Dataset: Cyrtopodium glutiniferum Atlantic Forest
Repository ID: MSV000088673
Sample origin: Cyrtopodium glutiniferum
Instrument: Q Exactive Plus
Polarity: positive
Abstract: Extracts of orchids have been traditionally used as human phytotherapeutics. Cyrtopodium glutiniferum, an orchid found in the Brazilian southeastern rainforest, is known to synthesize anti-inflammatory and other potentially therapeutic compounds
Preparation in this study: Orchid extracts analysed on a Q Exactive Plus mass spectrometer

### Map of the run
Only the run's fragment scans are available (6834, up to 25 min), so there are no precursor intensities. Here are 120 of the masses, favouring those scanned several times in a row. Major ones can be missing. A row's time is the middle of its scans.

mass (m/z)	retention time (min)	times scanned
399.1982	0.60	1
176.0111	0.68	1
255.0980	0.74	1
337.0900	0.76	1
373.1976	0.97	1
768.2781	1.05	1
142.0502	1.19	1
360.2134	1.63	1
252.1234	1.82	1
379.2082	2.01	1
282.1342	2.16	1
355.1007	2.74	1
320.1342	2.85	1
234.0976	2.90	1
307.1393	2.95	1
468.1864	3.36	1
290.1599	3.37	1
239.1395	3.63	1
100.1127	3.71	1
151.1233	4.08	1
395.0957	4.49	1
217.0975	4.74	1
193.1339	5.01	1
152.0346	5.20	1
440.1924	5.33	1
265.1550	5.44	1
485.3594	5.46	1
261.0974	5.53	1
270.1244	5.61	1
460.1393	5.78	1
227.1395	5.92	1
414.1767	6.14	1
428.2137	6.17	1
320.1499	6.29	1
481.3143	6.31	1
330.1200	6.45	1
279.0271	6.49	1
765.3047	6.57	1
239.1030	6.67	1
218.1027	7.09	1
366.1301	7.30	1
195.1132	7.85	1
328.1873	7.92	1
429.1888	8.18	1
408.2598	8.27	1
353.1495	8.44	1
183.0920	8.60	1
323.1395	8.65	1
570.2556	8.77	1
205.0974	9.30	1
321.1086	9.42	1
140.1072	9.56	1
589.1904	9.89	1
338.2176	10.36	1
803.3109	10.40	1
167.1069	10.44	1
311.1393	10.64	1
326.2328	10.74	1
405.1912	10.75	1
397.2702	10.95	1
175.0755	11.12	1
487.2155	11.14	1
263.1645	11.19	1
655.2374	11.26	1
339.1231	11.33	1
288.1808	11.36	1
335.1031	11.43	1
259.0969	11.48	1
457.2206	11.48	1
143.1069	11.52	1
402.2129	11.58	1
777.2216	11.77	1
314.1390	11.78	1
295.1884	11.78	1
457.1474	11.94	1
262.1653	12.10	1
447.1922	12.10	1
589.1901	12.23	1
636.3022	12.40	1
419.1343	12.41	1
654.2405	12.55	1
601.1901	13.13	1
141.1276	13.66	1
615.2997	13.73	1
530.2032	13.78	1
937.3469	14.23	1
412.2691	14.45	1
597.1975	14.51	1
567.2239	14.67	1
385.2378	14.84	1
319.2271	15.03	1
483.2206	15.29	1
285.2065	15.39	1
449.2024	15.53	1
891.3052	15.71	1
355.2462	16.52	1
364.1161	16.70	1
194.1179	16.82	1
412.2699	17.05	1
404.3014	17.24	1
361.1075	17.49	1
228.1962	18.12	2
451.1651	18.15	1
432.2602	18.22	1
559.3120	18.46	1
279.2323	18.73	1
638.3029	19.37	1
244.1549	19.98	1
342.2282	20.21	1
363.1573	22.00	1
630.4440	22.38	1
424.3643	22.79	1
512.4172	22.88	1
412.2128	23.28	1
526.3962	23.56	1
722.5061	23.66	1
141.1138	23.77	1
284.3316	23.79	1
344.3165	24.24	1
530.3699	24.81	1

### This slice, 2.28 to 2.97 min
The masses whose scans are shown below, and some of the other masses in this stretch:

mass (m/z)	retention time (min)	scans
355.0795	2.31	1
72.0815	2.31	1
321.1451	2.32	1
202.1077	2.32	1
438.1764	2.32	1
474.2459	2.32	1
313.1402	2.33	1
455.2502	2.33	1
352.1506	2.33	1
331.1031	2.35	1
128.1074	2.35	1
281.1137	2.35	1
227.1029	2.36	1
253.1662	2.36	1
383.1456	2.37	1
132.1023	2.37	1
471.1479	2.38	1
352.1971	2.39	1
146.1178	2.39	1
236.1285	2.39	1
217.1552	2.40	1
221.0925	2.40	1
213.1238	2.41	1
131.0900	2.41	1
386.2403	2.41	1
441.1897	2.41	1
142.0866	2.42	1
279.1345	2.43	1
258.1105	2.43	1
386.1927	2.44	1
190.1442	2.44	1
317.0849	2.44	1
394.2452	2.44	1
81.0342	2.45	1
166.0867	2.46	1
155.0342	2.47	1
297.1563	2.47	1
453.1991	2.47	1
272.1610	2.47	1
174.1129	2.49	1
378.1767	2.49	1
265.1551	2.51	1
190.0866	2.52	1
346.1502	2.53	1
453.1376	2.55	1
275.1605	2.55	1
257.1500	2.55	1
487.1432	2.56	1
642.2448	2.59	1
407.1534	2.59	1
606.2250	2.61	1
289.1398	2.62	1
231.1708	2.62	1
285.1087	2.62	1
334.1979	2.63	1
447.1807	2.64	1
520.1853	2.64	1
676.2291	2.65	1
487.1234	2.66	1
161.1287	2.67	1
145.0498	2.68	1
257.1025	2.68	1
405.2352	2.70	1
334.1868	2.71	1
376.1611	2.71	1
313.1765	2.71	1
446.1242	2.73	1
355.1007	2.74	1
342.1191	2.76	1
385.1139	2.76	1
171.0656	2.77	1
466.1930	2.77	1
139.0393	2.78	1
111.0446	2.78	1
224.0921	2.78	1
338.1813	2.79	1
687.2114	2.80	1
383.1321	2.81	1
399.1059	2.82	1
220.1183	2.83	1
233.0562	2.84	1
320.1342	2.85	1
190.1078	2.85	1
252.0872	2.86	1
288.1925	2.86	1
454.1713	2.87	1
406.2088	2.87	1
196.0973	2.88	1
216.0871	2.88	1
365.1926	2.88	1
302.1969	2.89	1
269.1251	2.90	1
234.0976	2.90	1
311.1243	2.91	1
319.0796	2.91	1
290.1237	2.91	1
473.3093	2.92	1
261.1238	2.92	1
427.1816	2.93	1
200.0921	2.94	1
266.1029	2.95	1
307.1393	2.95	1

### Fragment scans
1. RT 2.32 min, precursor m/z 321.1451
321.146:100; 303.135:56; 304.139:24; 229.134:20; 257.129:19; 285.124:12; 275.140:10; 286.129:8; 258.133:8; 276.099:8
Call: Tentative composition C16H21N2O5+. This scan alone may not settle the call. Estimated probability 0.81.
Peak formulas, by exact mass: m/z 321.146 C16H21N2O5+ (precursor); m/z 303.135 C16H19N2O4+ (loss of H2O); m/z 285.124 C16H17N2O3+ (loss of 2 H2O); m/z 275.140 C15H19N2O3+ (loss of CH2O2); m/z 257.129 C15H17N2O2+ (loss of CH2O2 + H2O); m/z 229.134 C14H17N2O+ (loss of C2H4O4)

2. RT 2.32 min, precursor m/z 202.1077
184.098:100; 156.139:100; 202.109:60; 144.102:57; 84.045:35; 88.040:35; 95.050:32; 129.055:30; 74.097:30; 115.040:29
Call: C9H16NO4+; most likely C9H15NO4 as [M+H]+. No structure assigned. Estimated probability 0.83.
Peak formulas, by exact mass: m/z 202.109 C9H16NO4+ (precursor); m/z 184.098 C9H14NO3+ (loss of H2O); m/z 144.102 C7H14NO2+ (loss of C2H2O2); m/z 129.055 C6H9O3+ (loss of C3H7NO); m/z 115.040 C5H7O3+ (loss of C4H9NO); m/z 95.050 C6H7O+; m/z 88.040 C3H6NO2+; m/z 84.045 C4H6NO+; m/z 74.097 C4H12N+

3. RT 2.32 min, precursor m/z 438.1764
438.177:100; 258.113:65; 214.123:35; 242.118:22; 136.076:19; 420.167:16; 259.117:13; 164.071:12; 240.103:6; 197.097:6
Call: C21H28NO9+; most likely C21H27NO9 as [M+H]+. No structure assigned. Estimated probability 0.88.
Peak formulas, by exact mass: m/z 438.177 C21H28NO9+ (precursor); m/z 420.167 C21H26NO8+ (loss of H2O); m/z 258.113 C15H16NO3+; m/z 242.118 C15H16NO2+; m/z 240.103 C15H14NO2+; m/z 214.123 C14H16NO+; m/z 197.097 C14H13O+; m/z 164.071 C9H10NO2+; m/z 136.076 C8H10NO+

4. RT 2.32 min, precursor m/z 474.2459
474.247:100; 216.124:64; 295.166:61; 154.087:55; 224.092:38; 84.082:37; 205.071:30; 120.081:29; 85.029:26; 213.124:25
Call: By mass alone: 154.087 C8H12NO2+, 120.081 C8H10N+, 85.029 C4H5O2+, 84.082 C5H10N+. Candidate ion formulas, none certain: C21H36N3O9+, score 0.18. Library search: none.

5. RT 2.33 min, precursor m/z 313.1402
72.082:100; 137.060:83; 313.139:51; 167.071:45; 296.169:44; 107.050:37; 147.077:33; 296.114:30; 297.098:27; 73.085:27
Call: Losses from the precursor: NH3 to 296.114. By mass alone: 147.077 C5H11N2O3+, 107.050 C7H7O+, 72.082 C4H10N+. No formula scored well. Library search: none.

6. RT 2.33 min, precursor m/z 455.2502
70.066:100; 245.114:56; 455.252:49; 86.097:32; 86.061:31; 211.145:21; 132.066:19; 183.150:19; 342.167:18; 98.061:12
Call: C21H35N4O7+; most likely C21H34N4O7 as [M+H]+. No structure assigned. Estimated probability 1.00.
Peak formulas, by exact mass: m/z 455.252 C21H35N4O7+ (precursor); m/z 342.167 C15H24N3O6+; m/z 245.114 C10H17N2O5+; m/z 211.145 C11H19N2O2+; m/z 183.150 C10H19N2O+; m/z 132.066 C5H10NO3+; m/z 98.061 C5H8NO+; m/z 86.097 C5H12N+; m/z 86.061 C4H8NO+; m/z 70.066 C4H8N+

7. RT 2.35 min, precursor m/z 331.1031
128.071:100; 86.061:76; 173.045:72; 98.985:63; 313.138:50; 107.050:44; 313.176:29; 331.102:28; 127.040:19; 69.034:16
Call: Tentative composition C14H19O9+. This ion alone may not settle the call. Much of the strong signal is not assigned to this ion.

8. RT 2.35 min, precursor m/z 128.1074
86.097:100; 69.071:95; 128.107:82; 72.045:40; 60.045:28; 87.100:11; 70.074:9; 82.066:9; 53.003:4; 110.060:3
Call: The ion is C7H14NO+. Estimated probability 1.00.
Peak formulas, by exact mass: m/z 128.107 C7H14NO+ (precursor); m/z 86.097 C5H12N+ (loss of C2H2O); m/z 82.066 C5H8N+ (loss of C2H6O); m/z 72.045 C3H6NO+ (loss of C4H8); m/z 69.071 C5H9+ (loss of C2H5NO); m/z 60.045 C2H6NO+ (loss of C5H8)

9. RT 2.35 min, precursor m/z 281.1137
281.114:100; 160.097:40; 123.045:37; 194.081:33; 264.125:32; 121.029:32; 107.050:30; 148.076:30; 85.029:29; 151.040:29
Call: Tentatively NC(=O)CC(NC(Cc1ccccc1)C(=O)O)C(=O)O or a related isomer (C13H16N2O5, [M+H]+). Estimated probability 0.51. Likely class: Carboxylic acids and derivatives.
Chance of each structure for C13H16N2O5 [M+H]+: NC(=O)CC(NC(Cc1ccccc1)C(=O)O)C(=O)O (0.29); not listed (0.71)
Peak formulas, by exact mass: m/z 281.114 C13H17N2O5+ (precursor); m/z 194.081 C10H12NO3+ (loss of C3H5NO2); m/z 160.097 C7H14NO3+; m/z 151.040 C8H7O3+; m/z 148.076 C9H10NO+; m/z 123.045 C7H7O2+; m/z 121.029 C7H5O2+; m/z 107.050 C7H7O+; m/z 85.029 C4H5O2+

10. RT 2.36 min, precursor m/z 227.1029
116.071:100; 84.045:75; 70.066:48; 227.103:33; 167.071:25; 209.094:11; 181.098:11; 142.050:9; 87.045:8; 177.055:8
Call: Formula C10H14N2O4, ion [M+H]+. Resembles PyroGlu-Pro (C1CC(=O)NC1C(=O)N1CCCC1C(=O)O) but not peak for peak; possibly an isomer.
Peak formulas, by exact mass: m/z 227.103 C10H15N2O4+ (precursor); m/z 209.094 C10H13N2O3+ (loss of H2O); m/z 181.098 C9H13N2O2+ (loss of CH2O2); m/z 167.071 C9H11O3+ (loss of CH4N2O); m/z 116.071 C5H10NO2+; m/z 84.045 C4H6NO+; m/z 70.066 C4H8N+

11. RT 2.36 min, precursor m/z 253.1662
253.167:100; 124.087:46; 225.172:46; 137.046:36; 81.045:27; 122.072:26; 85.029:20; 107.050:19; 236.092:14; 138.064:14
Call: C12H21N4O2+; most likely C12H20N4O2 as [M+H]+. No structure assigned. Estimated probability 0.72.
Peak formulas, by exact mass: m/z 253.167 C12H21N4O2+ (precursor); m/z 225.172 C11H21N4O+ (loss of CO); m/z 137.046 C5H5N4O+; m/z 124.087 C6H10N3+; m/z 122.072 C6H8N3+; m/z 107.050 C7H7O+; m/z 85.029 C4H5O2+; m/z 81.045 C4H5N2+

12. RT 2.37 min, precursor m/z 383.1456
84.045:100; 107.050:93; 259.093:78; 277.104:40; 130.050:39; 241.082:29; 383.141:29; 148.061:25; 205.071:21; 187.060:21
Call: C17H23N2O8+; most likely C17H22N2O8 as [M+H]+. No structure assigned. Estimated probability 0.94.
Peak formulas, by exact mass: m/z 277.104 C10H17N2O7+; m/z 259.093 C10H15N2O6+; m/z 241.082 C10H13N2O5+; m/z 205.071 C8H13O6+; m/z 187.060 C8H11O5+; m/z 148.061 C5H10NO4+; m/z 130.050 C5H8NO3+; m/z 107.050 C7H7O+; m/z 84.045 C4H6NO+

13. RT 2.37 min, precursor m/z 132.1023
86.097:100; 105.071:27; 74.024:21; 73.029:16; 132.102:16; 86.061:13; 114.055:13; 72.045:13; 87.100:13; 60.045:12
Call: C6H14NO2+; most likely C6H13NO2 as [M+H]+. No structure assigned. Estimated probability 0.97.
Peak formulas, by exact mass: m/z 132.102 C6H14NO2+ (precursor); m/z 86.097 C5H12N+ (loss of CH2O2); m/z 86.061 C4H8NO+ (loss of C2H6O); m/z 74.024 C2H4NO2+ (loss of C4H10); m/z 73.029 C3H5O2+ (loss of C3H9N); m/z 72.045 C3H6NO+ (loss of C3H8O); m/z 60.045 C2H6NO+ (loss of C4H8O)

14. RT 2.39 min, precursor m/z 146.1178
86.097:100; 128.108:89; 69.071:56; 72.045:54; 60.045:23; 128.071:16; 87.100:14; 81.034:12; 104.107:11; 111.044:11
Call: The ion is C7H16NO2+. Estimated probability 1.00.
Peak formulas, by exact mass: m/z 128.108 C7H14NO+ (loss of H2O); m/z 104.107 C5H14NO+ (loss of C2H2O); m/z 86.097 C5H12N+ (loss of C2H4O2); m/z 72.045 C3H6NO+ (loss of C4H10O); m/z 69.071 C5H9+ (loss of C2H7NO2); m/z 60.045 C2H6NO+ (loss of C5H10O)

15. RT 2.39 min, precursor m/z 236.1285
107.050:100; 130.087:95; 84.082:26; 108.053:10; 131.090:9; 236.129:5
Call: C13H18NO3+; most likely C13H17NO3 as [M+H]+. No structure assigned. Estimated probability 0.98.
Peak formulas, by exact mass: m/z 236.129 C13H18NO3+ (precursor); m/z 130.087 C6H12NO2+; m/z 107.050 C7H7O+; m/z 84.082 C5H10N+

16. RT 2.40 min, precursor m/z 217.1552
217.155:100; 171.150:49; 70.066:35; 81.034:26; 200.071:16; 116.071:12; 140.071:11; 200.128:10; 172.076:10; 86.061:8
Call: C10H21N2O3+; most likely C10H20N2O3 as [M+H]+. No structure assigned. Estimated probability 0.83. Likely class: Carboxylic acids and derivatives.
Chance of each structure for C10H20N2O3 [M+H]+: Ornithine-C5:0, CCCCC(=O)NC(CCCN)C(=O)O (0.50); 2-amino-5-(pentanoylamino)pentanoic acid, CCCCC(=O)NCCCC(N)C(=O)O (in silico) (0.07); not listed (0.43)
Peak formulas, by exact mass: m/z 217.155 C10H21N2O3+ (precursor); m/z 200.128 C10H18NO3+ (loss of NH3); m/z 171.150 C9H19N2O+ (loss of CH2O2); m/z 140.071 C7H10NO2+; m/z 116.071 C5H10NO2+; m/z 86.061 C4H8NO+; m/z 81.034 C5H5O+; m/z 70.066 C4H8N+

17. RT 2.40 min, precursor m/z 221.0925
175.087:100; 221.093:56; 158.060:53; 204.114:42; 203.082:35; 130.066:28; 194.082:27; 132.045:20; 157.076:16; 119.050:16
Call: C11H13N2O3+; most likely C11H12N2O3 as [M+H]+. No structure assigned. Estimated probability 0.92.
Chance of each structure for C11H12N2O3 [M+H]+: Oxindolylalanine, NC(CC1C(=O)Nc2ccccc21)C(=O)O (0.19); 5-hydroxy-l-tryptophan, NC(Cc1c[nH]c2ccc(O)cc12)C(=O)O (0.10); 2-(cyanomethylamino)-3-(4-hydroxyphenyl)propanoic acid, N#CCNC(Cc1ccc(O)cc1)C(=O)O (0.03); not listed (0.68)
Peak formulas, by exact mass: m/z 221.093 C11H13N2O3+ (precursor); m/z 203.082 C11H11N2O2+ (loss of H2O); m/z 194.082 C10H12NO3+ (loss of HCN); m/z 175.087 C10H11N2O+ (loss of CH2O2); m/z 158.060 C10H8NO+ (loss of CH5NO2); m/z 157.076 C10H9N2+ (loss of CH2O2 + H2O); m/z 132.045 C8H6NO+ (loss of C3H7NO2); m/z 130.066 C9H8N+ (loss of C2H5NO3); m/z 119.050 C8H7O+

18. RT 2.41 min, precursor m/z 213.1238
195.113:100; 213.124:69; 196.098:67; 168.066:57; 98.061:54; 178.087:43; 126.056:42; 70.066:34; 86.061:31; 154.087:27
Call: C10H17N2O3+; most likely C10H16N2O3 as [M+H]+. No structure assigned. Estimated probability 0.83.
Peak formulas, by exact mass: m/z 213.124 C10H17N2O3+ (precursor); m/z 196.098 C10H14NO3+ (loss of NH3); m/z 195.113 C10H15N2O2+ (loss of H2O); m/z 178.087 C10H12NO2+ (loss of H2O + NH3); m/z 168.066 C8H10NO3+ (loss of C2H7N); m/z 154.087 C8H12NO2+ (loss of C2H5NO); m/z 126.056 C6H8NO2+ (loss of C4H9NO); m/z 98.061 C5H8NO+; m/z 86.061 C4H8NO+; m/z 70.066 C4H8N+

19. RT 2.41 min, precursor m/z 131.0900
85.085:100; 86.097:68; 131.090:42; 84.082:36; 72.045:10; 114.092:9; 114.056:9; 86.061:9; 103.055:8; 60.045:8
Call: Losses from the precursor: CH2O2 to 85.085. No formula scored well. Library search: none.

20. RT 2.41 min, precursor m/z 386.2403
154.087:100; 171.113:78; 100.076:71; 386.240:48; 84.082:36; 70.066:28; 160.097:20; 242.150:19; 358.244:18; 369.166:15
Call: Tentative composition C17H32N5O5+. Estimated probability 0.65.
Peak formulas, by exact mass: m/z 386.240 C17H32N5O5+ (precursor); m/z 242.150 C11H20N3O3+; m/z 171.113 C8H15N2O2+; m/z 160.097 C7H14NO3+; m/z 154.087 C8H12NO2+; m/z 100.076 C5H10NO+; m/z 84.082 C5H10N+; m/z 70.066 C4H8N+

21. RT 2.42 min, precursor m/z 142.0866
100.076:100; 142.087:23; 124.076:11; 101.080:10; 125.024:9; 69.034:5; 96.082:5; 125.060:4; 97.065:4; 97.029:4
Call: The ion is C7H12NO2+. Estimated probability 1.00.
Peak formulas, by exact mass: m/z 142.087 C7H12NO2+ (precursor); m/z 125.060 C7H9O2+ (loss of NH3); m/z 124.076 C7H10NO+ (loss of H2O); m/z 100.076 C5H10NO+ (loss of C2H2O); m/z 96.082 C6H10N+ (loss of CH2O2); m/z 69.034 C4H5O+ (loss of C3H7NO)

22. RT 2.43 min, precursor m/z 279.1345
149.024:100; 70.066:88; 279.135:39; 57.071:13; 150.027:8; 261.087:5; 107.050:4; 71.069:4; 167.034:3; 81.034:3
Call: C14H19N2O4+; most likely C14H18N2O4 as [M+H]+. No structure assigned. Estimated probability 0.95. Likely class: Carboxylic acids and derivatives.
Chance of each structure for C14H18N2O4 [M+H]+: prolyltyrosine, O=C(O)C(Cc1ccc(O)cc1)NC(=O)C1CCCN1 (0.49); O=CN(C1CCCN1)C(Cc1ccc(O)cc1)C(=O)O (0.03); not listed (0.48)
Peak formulas, by exact mass: m/z 279.135 C14H19N2O4+ (precursor); m/z 149.024 C8H5O3+; m/z 70.066 C4H8N+; m/z 57.071 C4H9+

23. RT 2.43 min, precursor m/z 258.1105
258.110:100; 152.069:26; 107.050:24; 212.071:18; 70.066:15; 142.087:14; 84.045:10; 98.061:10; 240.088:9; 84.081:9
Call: Comes out with scan 15, and together they fit one molecule, C13H17NO3, as [M+H]+ there and [M+Na]+ here. Tentatively O=C(O)C1(NCc2ccccc2O)CCCC1 or a related isomer (C13H17NO3, [M+Na]+). Estimated probability 0.50.
Peak formulas, by exact mass: m/z 258.110 C13H17NNaO3+ (precursor); m/z 152.069 C6H11NNaO2+; m/z 142.087 C7H12NO2+; m/z 107.050 C7H7O+; m/z 98.061 C5H8NO+; m/z 84.081 C5H10N+; m/z 84.045 C4H6NO+; m/z 70.066 C4H8N+

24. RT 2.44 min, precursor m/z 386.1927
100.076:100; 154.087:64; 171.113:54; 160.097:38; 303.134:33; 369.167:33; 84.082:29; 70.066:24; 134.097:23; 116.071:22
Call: Tentative composition C17H28N3O7+. Estimated probability 0.79.
Peak formulas, by exact mass: m/z 369.167 C17H25N2O7+ (loss of NH3); m/z 171.113 C8H15N2O2+; m/z 160.097 C7H14NO3+; m/z 154.087 C8H12NO2+; m/z 134.097 C9H12N+; m/z 116.071 C5H10NO2+; m/z 100.076 C5H10NO+; m/z 84.082 C5H10N+; m/z 70.066 C4H8N+

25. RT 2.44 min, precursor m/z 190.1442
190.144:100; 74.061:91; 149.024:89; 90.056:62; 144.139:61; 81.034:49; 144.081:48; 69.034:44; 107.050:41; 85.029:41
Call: C9H20NO3+; most likely C9H19NO3 as [M+H]+. No structure assigned.

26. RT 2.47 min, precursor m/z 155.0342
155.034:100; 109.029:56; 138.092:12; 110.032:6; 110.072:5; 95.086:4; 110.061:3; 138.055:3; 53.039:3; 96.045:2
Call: C7H7O4+; most likely C7H6O4 as [M+H]+. No structure assigned. Estimated probability 0.96.
Peak formulas, by exact mass: m/z 155.034 C7H7O4+ (precursor); m/z 109.029 C6H5O2+ (loss of CH2O2); m/z 53.039 C4H5+

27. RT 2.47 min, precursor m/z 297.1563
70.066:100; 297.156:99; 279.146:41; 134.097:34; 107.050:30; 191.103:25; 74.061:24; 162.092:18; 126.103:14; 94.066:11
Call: Tentative composition C13H21N4O4+. Estimated probability 0.56.
Chance of each structure for C13H20N4O4 [M+H]+: CNC(=N)NCCCC(C(=O)O)n1c(C=O)ccc1CO (in silico) (0.13); not listed (0.87)
Peak formulas, by exact mass: m/z 297.156 C13H21N4O4+ (precursor); m/z 279.146 C13H19N4O3+ (loss of H2O); m/z 191.103 C7H15N2O4+; m/z 162.092 C10H12NO+; m/z 134.097 C9H12N+; m/z 126.103 C6H12N3+; m/z 107.050 C7H7O+; m/z 94.066 C6H8N+; m/z 74.061 C3H8NO+; m/z 70.066 C4H8N+

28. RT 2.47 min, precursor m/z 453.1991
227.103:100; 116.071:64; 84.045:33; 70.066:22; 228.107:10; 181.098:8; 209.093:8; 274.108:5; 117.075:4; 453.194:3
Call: The ion is C20H29N4O8+. Estimated probability 0.93.
Peak formulas, by exact mass: m/z 274.108 C15H16NO4+; m/z 227.103 C10H15N2O4+; m/z 209.093 C10H13N2O3+; m/z 181.098 C9H13N2O2+; m/z 116.071 C5H10NO2+; m/z 84.045 C4H6NO+; m/z 70.066 C4H8N+

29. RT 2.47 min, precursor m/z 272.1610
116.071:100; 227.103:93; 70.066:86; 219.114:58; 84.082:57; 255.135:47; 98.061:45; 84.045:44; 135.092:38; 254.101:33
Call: The ion is C12H22N3O4+. Estimated probability 0.97.
Peak formulas, by exact mass: m/z 255.135 C12H19N2O4+ (loss of NH3); m/z 219.114 C12H15N2O2+ (loss of 2 H2O + NH3); m/z 135.092 C8H11N2+; m/z 116.071 C5H10NO2+; m/z 98.061 C5H8NO+; m/z 84.082 C5H10N+; m/z 84.045 C4H6NO+; m/z 70.066 C4H8N+

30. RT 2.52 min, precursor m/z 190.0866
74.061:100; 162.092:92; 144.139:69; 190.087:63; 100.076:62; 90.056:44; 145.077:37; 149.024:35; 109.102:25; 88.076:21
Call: Tentative composition C11H12NO2+.

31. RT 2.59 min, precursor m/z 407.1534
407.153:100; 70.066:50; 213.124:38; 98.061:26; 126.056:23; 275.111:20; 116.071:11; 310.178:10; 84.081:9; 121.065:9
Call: Losses from the precursor: C5H8O4 to 275.111. By mass alone: 126.056 C6H8NO2+, 121.065 C8H9O+, 116.071 C5H10NO2+, 98.061 C5H8NO+, 84.081 C5H10N+. No formula scored well. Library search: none.

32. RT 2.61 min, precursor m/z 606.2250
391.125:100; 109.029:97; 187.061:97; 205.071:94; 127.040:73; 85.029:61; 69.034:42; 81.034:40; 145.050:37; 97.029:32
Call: C22H40NO18+; most likely C22H36O18 as [M+NH4]+. No structure assigned. Estimated probability 0.99. Likely class: Organooxygen compounds.
Peak formulas, by exact mass: m/z 205.071 C8H13O6+; m/z 187.061 C8H11O5+; m/z 145.050 C6H9O4+; m/z 127.040 C6H7O3+; m/z 109.029 C6H5O2+; m/z 97.029 C5H5O2+; m/z 85.029 C4H5O2+; m/z 81.034 C5H5O+; m/z 69.034 C4H5O+

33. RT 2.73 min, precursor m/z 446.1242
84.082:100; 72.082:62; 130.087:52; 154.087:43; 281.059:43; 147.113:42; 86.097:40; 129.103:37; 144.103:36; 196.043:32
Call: C17H24N3O9S+; most likely C17H23N3O9S as [M+H]+. No structure assigned. Estimated probability 0.84. Likely class: Carboxylic acids and derivatives. This scan alone may not settle the call.
Peak formulas, by exact mass: m/z 196.043 C9H10NO2S+; m/z 154.087 C8H12NO2+; m/z 147.113 C6H15N2O2+; m/z 144.103 C7H14NO2+; m/z 130.087 C6H12NO2+; m/z 129.103 C6H13N2O+; m/z 86.097 C5H12N+; m/z 84.082 C5H10N+; m/z 72.082 C4H10N+

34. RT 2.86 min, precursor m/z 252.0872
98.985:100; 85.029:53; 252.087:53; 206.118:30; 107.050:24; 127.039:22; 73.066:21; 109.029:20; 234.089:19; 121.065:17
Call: By mass alone: 127.039 C6H7O3+, 121.065 C8H9O+, 109.029 C6H5O2+, 107.050 C7H7O+, 85.029 C4H5O2+, 73.066 C4H9O+. No formula scored well. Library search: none.

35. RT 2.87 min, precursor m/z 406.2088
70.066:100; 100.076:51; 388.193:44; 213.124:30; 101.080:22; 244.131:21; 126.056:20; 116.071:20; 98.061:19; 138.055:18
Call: By mass alone: 138.055 C7H8NO2+, 126.056 C6H8NO2+, 116.071 C5H10NO2+, 100.076 C5H10NO+, 98.061 C5H8NO+. No formula scored well. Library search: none.

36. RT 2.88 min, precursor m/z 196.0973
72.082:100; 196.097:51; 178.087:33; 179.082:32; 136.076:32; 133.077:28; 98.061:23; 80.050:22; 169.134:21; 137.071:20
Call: C10H14NO3+; most likely C10H13NO3 as [M+H]+. No structure assigned. Estimated probability 0.78.
Peak formulas, by exact mass: m/z 196.097 C10H14NO3+ (precursor); m/z 178.087 C10H12NO2+ (loss of H2O); m/z 136.076 C8H10NO+ (loss of C2H4O2); m/z 98.061 C5H8NO+ (loss of C5H6O2); m/z 80.050 C5H6N+; m/z 72.082 C4H10N+

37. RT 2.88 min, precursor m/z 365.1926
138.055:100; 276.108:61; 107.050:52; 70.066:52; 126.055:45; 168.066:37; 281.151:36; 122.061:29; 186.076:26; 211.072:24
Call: Tentative composition C15H29N2O8+. Estimated probability 0.79.
Peak formulas, by exact mass: m/z 281.151 C14H21N2O4+; m/z 276.108 C11H18NO7+ (loss of C4H11NO); m/z 186.076 C8H12NO4+; m/z 168.066 C8H10NO3+; m/z 138.055 C7H8NO2+; m/z 126.055 C6H8NO2+; m/z 122.061 C7H8NO+; m/z 107.050 C7H7O+; m/z 70.066 C4H8N+

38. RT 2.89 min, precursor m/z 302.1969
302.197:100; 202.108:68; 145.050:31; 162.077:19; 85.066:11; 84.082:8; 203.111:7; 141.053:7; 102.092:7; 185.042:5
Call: Likely CC1(C)CC(O)CC(C)(C)N1CCOC(=O)CCC(=O)O (C15H27NO5, [M+H]+). Estimated probability 0.71.
Chance of each structure for C15H27NO5 [M+H]+: CC1(C)CC(O)CC(C)(C)N1CCOC(=O)CCC(=O)O (0.71); not listed (0.29)
Peak formulas, by exact mass: m/z 302.197 C15H28NO5+ (precursor); m/z 202.108 C9H16NO4+; m/z 162.077 C6H12NO4+; m/z 145.050 C6H9O4+; m/z 102.092 C5H12NO+; m/z 85.066 C5H9O+; m/z 84.082 C5H10N+ tetrahydropyridinium (piperidine type)

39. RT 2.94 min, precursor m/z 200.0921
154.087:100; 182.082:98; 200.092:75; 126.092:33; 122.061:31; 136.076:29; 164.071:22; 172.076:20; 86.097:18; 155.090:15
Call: The ion is C9H14NO4+. This scan alone may not settle the call. Estimated probability 0.97.
Peak formulas, by exact mass: m/z 200.092 C9H14NO4+ (precursor); m/z 182.082 C9H12NO3+ (loss of H2O); m/z 164.071 C9H10NO2+ (loss of 2 H2O); m/z 154.087 C8H12NO2+ (loss of CH2O2); m/z 136.076 C8H10NO+ (loss of CH2O2 + H2O); m/z 126.092 C7H12NO+ (loss of C2H2O3); m/z 122.061 C7H8NO+ (loss of C2H6O3); m/z 86.097 C5H12N+

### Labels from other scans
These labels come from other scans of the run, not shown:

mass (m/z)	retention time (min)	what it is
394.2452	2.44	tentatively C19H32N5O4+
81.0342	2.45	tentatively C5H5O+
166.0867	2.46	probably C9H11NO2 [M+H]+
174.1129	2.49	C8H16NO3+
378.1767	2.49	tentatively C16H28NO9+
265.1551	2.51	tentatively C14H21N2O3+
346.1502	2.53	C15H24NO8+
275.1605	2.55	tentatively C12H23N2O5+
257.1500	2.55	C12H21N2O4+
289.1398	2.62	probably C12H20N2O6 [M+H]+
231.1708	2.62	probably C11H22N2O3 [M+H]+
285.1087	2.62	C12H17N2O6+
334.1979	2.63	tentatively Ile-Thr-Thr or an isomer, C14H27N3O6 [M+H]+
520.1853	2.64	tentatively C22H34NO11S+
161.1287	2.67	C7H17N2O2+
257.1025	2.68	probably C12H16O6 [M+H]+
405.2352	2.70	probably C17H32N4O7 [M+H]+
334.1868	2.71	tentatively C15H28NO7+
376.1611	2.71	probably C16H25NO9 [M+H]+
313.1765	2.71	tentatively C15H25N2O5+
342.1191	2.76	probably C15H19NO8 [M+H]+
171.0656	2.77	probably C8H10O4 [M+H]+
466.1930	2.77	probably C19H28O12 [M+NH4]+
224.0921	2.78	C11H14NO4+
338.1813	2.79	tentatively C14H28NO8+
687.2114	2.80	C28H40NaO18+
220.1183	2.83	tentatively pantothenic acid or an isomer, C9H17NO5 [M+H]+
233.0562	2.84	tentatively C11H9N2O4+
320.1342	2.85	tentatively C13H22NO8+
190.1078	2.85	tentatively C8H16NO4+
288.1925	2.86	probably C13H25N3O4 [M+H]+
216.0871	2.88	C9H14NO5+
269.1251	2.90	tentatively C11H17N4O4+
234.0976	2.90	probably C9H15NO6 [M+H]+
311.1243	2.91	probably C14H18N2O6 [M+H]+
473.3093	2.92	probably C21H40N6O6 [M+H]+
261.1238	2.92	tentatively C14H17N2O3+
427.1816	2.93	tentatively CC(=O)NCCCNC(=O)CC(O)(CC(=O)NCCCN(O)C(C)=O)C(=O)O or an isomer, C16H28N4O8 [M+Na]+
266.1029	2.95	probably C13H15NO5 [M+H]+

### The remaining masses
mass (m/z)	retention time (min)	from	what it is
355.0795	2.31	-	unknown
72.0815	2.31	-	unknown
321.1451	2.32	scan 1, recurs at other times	tentatively C16H21N2O5+ (perhaps background, or a peak's tail)
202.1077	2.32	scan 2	probably C9H15NO4 [M+H]+
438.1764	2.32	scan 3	probably C21H27NO9 [M+H]+
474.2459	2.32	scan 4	unknown
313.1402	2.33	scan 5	unknown
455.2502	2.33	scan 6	probably C21H34N4O7 [M+H]+
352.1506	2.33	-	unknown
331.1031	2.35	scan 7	tentatively C14H19O9+ (the spectrum may be mixed)
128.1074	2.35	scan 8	C7H14NO+
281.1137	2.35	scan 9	tentatively NC(=O)CC(NC(Cc1ccccc1)C(=O)O)C(=O)O or an isomer, C13H16N2O5 [M+H]+
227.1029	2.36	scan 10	tentatively PyroGlu-Pro or an isomer, C10H14N2O4 [M+H]+
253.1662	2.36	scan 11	probably C12H20N4O2 [M+H]+
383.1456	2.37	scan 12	probably C17H22N2O8 [M+H]+
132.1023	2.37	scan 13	probably C6H13NO2 [M+H]+
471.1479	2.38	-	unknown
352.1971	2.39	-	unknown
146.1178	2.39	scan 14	C7H16NO2+
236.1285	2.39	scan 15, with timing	probably [M+H]+ of the molecule that gives 258.1105 (tentatively O=C(O)C1(NCc2ccccc2O)CCCC1 or an isomer)
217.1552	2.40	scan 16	probably C10H20N2O3 [M+H]+
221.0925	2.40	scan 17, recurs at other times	probably C11H12N2O3 [M+H]+ (perhaps background, or a peak's tail)
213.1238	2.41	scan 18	probably C10H16N2O3 [M+H]+
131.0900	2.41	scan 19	unknown
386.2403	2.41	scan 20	tentatively C17H32N5O5+
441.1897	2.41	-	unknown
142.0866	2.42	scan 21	C7H12NO2+
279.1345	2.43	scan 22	probably C14H18N2O4 [M+H]+
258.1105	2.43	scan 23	tentatively O=C(O)C1(NCc2ccccc2O)CCCC1 or an isomer, C13H17NO3 [M+Na]+
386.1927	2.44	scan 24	tentatively C17H28N3O7+
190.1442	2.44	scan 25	probably C9H19NO3 [M+H]+
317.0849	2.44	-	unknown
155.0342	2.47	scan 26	probably C7H6O4 [M+H]+
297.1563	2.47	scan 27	tentatively C13H21N4O4+
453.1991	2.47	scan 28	C20H29N4O8+
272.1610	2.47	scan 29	C12H22N3O4+
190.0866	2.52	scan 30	tentatively C11H12NO2+
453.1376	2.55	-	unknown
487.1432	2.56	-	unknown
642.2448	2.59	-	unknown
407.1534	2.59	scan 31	unknown
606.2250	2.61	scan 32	probably C22H36O18 [M+NH4]+
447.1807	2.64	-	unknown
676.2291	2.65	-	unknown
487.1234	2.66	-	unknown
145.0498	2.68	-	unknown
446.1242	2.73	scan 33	probably C17H23N3O9S [M+H]+
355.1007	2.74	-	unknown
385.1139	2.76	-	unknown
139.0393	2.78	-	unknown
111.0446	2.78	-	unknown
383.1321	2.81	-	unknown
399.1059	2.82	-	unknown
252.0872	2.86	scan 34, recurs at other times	unknown (perhaps background, or a peak's tail)
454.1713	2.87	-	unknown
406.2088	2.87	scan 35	unknown
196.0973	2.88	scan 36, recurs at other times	probably C10H13NO3 [M+H]+ (perhaps background, or a peak's tail)
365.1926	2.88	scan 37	tentatively C15H29N2O8+
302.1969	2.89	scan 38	likely CC1(C)CC(O)CC(C)(C)N1CCOC(=O)CCC(=O)O, C15H27NO5 [M+H]+, usually a lab contaminant
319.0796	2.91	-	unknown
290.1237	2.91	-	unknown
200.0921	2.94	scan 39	probably C9H14NO4+
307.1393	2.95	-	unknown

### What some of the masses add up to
- At 2.43 min, 2 masses probably come from one molecule, tentatively O=C(O)C1(NCc2ccccc2O)CCCC1 or an isomer (C13H17NO3): 258.1105 [M+Na]+ and 236.1285 [M+H]+.